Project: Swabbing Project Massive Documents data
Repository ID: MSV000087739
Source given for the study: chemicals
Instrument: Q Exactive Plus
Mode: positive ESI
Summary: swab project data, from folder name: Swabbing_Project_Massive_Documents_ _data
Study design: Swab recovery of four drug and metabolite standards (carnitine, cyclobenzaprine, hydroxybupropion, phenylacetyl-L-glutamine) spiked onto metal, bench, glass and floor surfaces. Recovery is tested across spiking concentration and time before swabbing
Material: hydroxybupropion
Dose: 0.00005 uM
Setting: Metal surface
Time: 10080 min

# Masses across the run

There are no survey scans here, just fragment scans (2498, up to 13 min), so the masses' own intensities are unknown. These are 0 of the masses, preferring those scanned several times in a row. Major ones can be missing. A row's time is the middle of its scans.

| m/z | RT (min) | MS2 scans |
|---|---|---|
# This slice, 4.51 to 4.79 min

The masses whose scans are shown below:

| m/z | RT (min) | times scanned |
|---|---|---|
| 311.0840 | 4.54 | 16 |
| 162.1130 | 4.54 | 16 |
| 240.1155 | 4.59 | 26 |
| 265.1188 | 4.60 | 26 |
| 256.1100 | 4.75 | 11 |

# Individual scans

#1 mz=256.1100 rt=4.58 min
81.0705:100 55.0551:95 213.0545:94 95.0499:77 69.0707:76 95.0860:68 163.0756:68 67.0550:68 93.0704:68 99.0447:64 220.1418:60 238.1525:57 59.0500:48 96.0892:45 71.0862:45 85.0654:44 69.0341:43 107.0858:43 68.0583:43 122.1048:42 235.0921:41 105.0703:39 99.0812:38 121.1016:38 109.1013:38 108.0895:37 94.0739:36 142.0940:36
C13H19ClNO2+; most likely C13H18ClNO2 as [M+H]+. No structure assigned. This scan alone may not settle the call.
Peak assignments: 55.0551 C4H7+ | 59.0500 C3H7O+ | 67.0550 C5H7+ | 69.0341 C4H5O+ | 69.0707 C5H9+ | 71.0862 C5H11+ | 81.0705 C6H9+ | 85.0654 C5H9O+ | 93.0704 C7H9+ | 95.0499 C6H7O+ | 95.0860 C7H11+ | 99.0447 C5H7O2+ | 99.0812 C6H11O+ | 105.0703 C8H9+ | 107.0858 C8H11+ | 109.1013 C8H13+ | 121.1016 C9H13+ | 163.0756 C10H11O2+ | 213.0545 C10H12ClNO2+•

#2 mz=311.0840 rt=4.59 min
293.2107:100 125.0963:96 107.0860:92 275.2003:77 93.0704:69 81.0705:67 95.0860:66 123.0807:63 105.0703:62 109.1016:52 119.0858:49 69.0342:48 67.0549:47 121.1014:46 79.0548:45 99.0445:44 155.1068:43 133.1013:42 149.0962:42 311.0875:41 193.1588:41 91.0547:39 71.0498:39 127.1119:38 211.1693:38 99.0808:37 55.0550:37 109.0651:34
Best ion formula, uncertain: C12H15N4O4S+. This scan alone may not settle the call.
Peak assignments: 55.0550 C4H7+ | 67.0549 C5H7+ | 69.0342 C4H5O+ | 71.0498 C4H7O+ | 79.0548 C6H7+ | 81.0705 C6H9+ | 91.0547 C7H7+ | 93.0704 C7H9+ | 95.0860 C7H11+ | 99.0445 C5H7O2+ | 99.0808 C6H11O+ | 105.0703 C8H9+ | 107.0860 C8H11+ | 109.0651 C7H9O+ | 109.1016 C8H13+ | 119.0858 C9H11+ | 121.1014 C9H13+ | 123.0807 C8H11O+ | 125.0963 C8H13O+ | 133.1013 C10H13+ | 149.0962 C10H13O+ | 155.1068 C9H15O2+

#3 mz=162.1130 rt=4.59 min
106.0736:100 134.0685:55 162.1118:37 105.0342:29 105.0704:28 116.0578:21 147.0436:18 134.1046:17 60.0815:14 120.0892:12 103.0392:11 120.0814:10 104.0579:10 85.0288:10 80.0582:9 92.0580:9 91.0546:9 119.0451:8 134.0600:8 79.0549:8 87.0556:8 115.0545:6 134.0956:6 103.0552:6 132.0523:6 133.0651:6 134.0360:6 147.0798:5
Ion formula C7H16NO3+; adduct and structure open. This scan alone may not settle the call. Much of the strong signal is not assigned to this ion.

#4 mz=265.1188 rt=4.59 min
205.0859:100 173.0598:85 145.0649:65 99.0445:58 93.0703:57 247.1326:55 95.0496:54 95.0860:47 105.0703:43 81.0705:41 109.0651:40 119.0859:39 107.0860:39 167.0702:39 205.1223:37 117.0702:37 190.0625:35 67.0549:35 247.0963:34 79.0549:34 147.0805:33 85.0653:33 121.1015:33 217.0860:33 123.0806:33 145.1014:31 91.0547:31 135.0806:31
Best ion formula, uncertain: C13H17N2O4+.
Peak assignments: 67.0549 C5H7+ | 79.0549 C6H7+ | 81.0705 C6H9+ | 85.0653 C5H9O+ | 91.0547 C7H7+ | 93.0703 C7H9+ | 95.0496 C6H7O+ | 95.0860 C7H11+ | 99.0445 C5H7O2+ | 105.0703 C8H9+ | 107.0860 C8H11+ | 109.0651 C7H9O+ | 117.0702 C9H9+ | 119.0859 C9H11+ | 121.1015 C9H13+ | 123.0806 C8H11O+ | 145.0649 C10H9O+ | 145.1014 C11H13+ | 147.0805 C10H11O+ | 167.0702 C9H11O3+ | 173.0598 C11H9O2+ | 190.0625 C11H10O3+• | 205.0859 C12H13O3+

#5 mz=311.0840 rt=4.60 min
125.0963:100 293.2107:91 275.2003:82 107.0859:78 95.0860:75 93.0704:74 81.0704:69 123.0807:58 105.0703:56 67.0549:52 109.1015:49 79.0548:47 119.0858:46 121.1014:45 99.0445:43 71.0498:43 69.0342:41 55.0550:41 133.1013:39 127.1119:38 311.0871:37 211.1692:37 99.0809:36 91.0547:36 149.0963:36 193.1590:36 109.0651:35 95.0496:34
[M+H]+ of C12H14N4O4S; a weak lead is Sulfadimethoxine, COc1cc(NS(=O)(=O)c2ccc(N)cc2)nc(OC)n1 or something close to it. This scan alone may not settle the call.
Ranked candidates for C12H14N4O4S [M+H]+: Sulfadimethoxine, COc1cc(NS(=O)(=O)c2ccc(N)cc2)nc(OC)n1: 0.20 | Sulfadoxine, COc1ncnc(NS(=O)(=O)c2ccc(N)cc2)c1OC: 0.06 | not listed: 0.74
Peak assignments: 55.0550 C4H7+ | 67.0549 C5H7+ | 69.0342 C4H5O+ | 71.0498 C4H7O+ | 79.0548 C6H7+ | 81.0704 C6H9+ | 91.0547 C7H7+ | 93.0704 C7H9+ | 95.0496 C6H7O+ | 95.0860 C7H11+ | 99.0445 C5H7O2+ | 99.0809 C6H11O+ | 105.0703 C8H9+ | 107.0859 C8H11+ | 109.0651 C7H9O+ | 109.1015 C8H13+ | 119.0858 C9H11+ | 121.1014 C9H13+ | 123.0807 C8H11O+ | 125.0963 C8H13O+ | 133.1013 C10H13+ | 149.0963 C10H13O+

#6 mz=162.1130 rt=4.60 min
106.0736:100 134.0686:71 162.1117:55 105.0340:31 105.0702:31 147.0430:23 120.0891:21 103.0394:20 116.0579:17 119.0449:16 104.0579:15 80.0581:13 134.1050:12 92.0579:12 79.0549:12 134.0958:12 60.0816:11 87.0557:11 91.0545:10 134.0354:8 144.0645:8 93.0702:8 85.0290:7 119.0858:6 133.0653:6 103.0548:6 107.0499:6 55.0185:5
Ion formula C7H16NO3+; adduct and structure open. This scan alone may not settle the call. Much of the strong signal is not assigned to this ion.

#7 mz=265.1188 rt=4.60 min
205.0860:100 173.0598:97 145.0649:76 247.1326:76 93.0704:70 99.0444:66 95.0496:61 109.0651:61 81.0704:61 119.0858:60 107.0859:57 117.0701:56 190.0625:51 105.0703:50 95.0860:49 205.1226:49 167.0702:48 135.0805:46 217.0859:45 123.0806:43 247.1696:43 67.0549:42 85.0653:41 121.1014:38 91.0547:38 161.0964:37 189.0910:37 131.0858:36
Best ion formula, uncertain: C13H17N2O4+.
Peak assignments: 67.0549 C5H7+ | 81.0704 C6H9+ | 85.0653 C5H9O+ | 91.0547 C7H7+ | 93.0704 C7H9+ | 95.0496 C6H7O+ | 95.0860 C7H11+ | 99.0444 C5H7O2+ | 105.0703 C8H9+ | 107.0859 C8H11+ | 109.0651 C7H9O+ | 117.0701 C9H9+ | 119.0858 C9H11+ | 121.1014 C9H13+ | 123.0806 C8H11O+ | 131.0858 C10H11+ | 145.0649 C10H9O+ | 161.0964 C11H13O+ | 167.0702 C9H11O3+ | 173.0598 C11H9O2+ | 189.0910 C12H13O2+ | 190.0625 C11H10O3+• | 205.0860 C12H13O3+

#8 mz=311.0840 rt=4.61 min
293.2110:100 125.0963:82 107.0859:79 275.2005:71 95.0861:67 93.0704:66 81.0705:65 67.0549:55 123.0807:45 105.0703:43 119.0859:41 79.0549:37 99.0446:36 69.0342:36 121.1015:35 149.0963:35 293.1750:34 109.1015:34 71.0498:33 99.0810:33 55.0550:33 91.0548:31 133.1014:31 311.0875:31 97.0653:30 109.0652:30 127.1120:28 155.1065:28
Best ion formula, uncertain: C12H15N4O4S+. This scan alone may not settle the call.
Peak assignments: 55.0550 C4H7+ | 67.0549 C5H7+ | 69.0342 C4H5O+ | 71.0498 C4H7O+ | 79.0549 C6H7+ | 81.0705 C6H9+ | 91.0548 C7H7+ | 93.0704 C7H9+ | 95.0861 C7H11+ | 97.0653 C6H9O+ | 99.0446 C5H7O2+ | 99.0810 C6H11O+ | 105.0703 C8H9+ | 107.0859 C8H11+ | 109.0652 C7H9O+ | 109.1015 C8H13+ | 119.0859 C9H11+ | 121.1015 C9H13+ | 123.0807 C8H11O+ | 125.0963 C8H13O+ | 133.1014 C10H13+ | 149.0963 C10H13O+ | 155.1065 C9H15O2+

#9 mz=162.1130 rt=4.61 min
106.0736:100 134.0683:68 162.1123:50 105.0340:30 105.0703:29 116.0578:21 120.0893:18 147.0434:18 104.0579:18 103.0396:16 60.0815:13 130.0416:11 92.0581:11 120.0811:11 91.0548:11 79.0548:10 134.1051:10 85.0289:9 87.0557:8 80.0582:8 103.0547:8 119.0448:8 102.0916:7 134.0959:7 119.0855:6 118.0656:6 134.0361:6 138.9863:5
Ion formula C7H16NO3+; adduct and structure open. This scan alone may not settle the call. Much of the strong signal is not assigned to this ion.

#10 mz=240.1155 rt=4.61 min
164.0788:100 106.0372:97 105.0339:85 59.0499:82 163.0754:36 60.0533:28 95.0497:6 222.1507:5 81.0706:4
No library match. No formula scored well. Low-mass fragments fit 95.0497 C6H7O+, 59.0499 C3H7O+.

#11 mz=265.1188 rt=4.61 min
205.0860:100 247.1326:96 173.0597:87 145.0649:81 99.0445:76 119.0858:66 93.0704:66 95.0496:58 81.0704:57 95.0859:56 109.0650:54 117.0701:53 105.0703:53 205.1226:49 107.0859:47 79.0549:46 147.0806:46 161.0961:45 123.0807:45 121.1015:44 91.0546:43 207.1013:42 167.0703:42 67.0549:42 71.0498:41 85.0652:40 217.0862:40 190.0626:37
Best ion formula, uncertain: C13H17N2O4+.
Peak assignments: 67.0549 C5H7+ | 71.0498 C4H7O+ | 79.0549 C6H7+ | 81.0704 C6H9+ | 85.0652 C5H9O+ | 91.0546 C7H7+ | 93.0704 C7H9+ | 95.0496 C6H7O+ | 95.0859 C7H11+ | 99.0445 C5H7O2+ | 105.0703 C8H9+ | 107.0859 C8H11+ | 109.0650 C7H9O+ | 117.0701 C9H9+ | 119.0858 C9H11+ | 121.1015 C9H13+ | 123.0807 C8H11O+ | 145.0649 C10H9O+ | 147.0806 C10H11O+ | 161.0961 C11H13O+ | 167.0703 C9H11O3+ | 173.0597 C11H9O2+ | 190.0626 C11H10O3+• | 205.0860 C12H13O3+ | 207.1013 C12H15O3+

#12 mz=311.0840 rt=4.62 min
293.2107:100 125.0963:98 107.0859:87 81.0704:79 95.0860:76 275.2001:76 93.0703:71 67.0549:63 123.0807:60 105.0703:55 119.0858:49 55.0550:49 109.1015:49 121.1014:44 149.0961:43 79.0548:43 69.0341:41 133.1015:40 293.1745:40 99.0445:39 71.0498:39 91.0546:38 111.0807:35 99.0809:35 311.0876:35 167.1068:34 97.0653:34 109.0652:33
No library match. No formula scored well. Low-mass fragments fit 119.0858 C9H11+, 109.1015 C8H13+, 107.0859 C8H11+, 105.0703 C8H9+, 95.0860 C7H11+, 93.0703 C7H9+, 91.0546 C7H7+, 81.0704 C6H9+, 79.0548 C6H7+, 71.0498 C4H7O+, 69.0341 C4H5O+, 67.0549 C5H7+, 55.0550 C4H7+.

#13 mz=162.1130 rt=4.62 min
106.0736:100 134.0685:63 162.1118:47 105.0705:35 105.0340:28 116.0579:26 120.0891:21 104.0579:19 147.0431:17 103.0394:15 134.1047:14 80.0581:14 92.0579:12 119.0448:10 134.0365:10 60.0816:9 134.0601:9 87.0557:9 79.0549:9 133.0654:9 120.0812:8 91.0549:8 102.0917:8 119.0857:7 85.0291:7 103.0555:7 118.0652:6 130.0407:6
Ion formula C7H16NO3+; adduct and structure open. This scan alone may not settle the call. Much of the strong signal is not assigned to this ion.

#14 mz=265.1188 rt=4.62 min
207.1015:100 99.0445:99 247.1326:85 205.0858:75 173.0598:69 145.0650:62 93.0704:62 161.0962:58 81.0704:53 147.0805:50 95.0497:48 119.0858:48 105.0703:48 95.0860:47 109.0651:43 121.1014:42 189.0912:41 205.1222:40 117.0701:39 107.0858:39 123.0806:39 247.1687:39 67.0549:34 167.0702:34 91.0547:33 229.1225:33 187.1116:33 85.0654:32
[M+H]+ of C13H16N2O4, probably Phenylacetylglutamine, NC(=O)CCC(NC(=O)Cc1ccccc1)C(=O)O. Likely class: Carboxylic acids and derivatives. This scan alone may not settle the call.
Ranked candidates for C13H16N2O4 [M+H]+: Phenylacetylglutamine, NC(=O)CCC(NC(=O)Cc1ccccc1)C(=O)O: 0.75 | 2-amino-5-oxo-5-[(2-phenylacetyl)amino]pentanoic acid, NC(CCC(=O)NC(=O)Cc1ccccc1)C(=O)O: 0.03 | not listed: 0.22
Peak assignments: 67.0549 C5H7+ | 81.0704 C6H9+ | 85.0654 C5H9O+ | 91.0547 C7H7+ benzyl/tropylium | 93.0704 C7H9+ from *Cc1ccccc1 | 95.0497 C6H7O+ | 95.0860 C7H11+ | 99.0445 C5H7O2+ | 105.0703 C8H9+ | 107.0858 C8H11+ | 109.0651 C7H9O+ | 117.0701 C9H9+ | 119.0858 C9H11+ | 121.1014 C9H13+ | 123.0806 C8H11O+ | 145.0650 C10H9O+ | 147.0805 C10H11O+ | 161.0962 C11H13O+ | 167.0702 C9H11O3+ | 173.0598 C11H9O2+ | 189.0912 C12H13O2+ | 205.0858 C12H13O3+ | 207.1015 C12H15O3+

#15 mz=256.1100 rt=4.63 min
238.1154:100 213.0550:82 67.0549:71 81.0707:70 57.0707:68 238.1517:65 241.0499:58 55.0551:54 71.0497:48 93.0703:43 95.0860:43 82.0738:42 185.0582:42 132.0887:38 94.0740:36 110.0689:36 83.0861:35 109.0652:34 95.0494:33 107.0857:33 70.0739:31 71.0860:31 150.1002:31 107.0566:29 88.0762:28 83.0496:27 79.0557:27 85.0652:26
C13H19ClNO2+; most likely C13H18ClNO2 as [M+H]+. No structure assigned. This scan alone may not settle the call.
Peak assignments: 55.0551 C4H7+ | 57.0707 C4H9+ | 67.0549 C5H7+ | 71.0497 C4H7O+ | 71.0860 C5H11+ | 81.0707 C6H9+ | 83.0496 C5H7O+ | 83.0861 C6H11+ | 85.0652 C5H9O+ | 88.0762 C4H10NO+ | 93.0703 C7H9+ | 95.0494 C6H7O+ | 95.0860 C7H11+ | 107.0857 C8H11+ | 109.0652 C7H9O+ | 213.0550 C10H12ClNO2+•

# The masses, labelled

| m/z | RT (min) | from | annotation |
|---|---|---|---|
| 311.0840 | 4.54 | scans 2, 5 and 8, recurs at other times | tentatively Sulfadimethoxine or an isomer, C12H14N4O4S [M+H]+, often an added standard (perhaps background, or a peak's tail) |
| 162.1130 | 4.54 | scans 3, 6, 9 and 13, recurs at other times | probably C7H16NO3+ (the spectrum may be mixed) (perhaps background, or a peak's tail) |
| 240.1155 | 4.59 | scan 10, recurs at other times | unknown (perhaps background, or a peak's tail) |
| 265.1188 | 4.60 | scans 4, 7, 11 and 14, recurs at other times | likely Phenylacetylglutamine, C13H16N2O4 [M+H]+ (perhaps background, or a peak's tail) |
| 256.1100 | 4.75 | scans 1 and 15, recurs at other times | probably C13H18ClNO2 [M+H]+ (perhaps background, or a peak's tail) |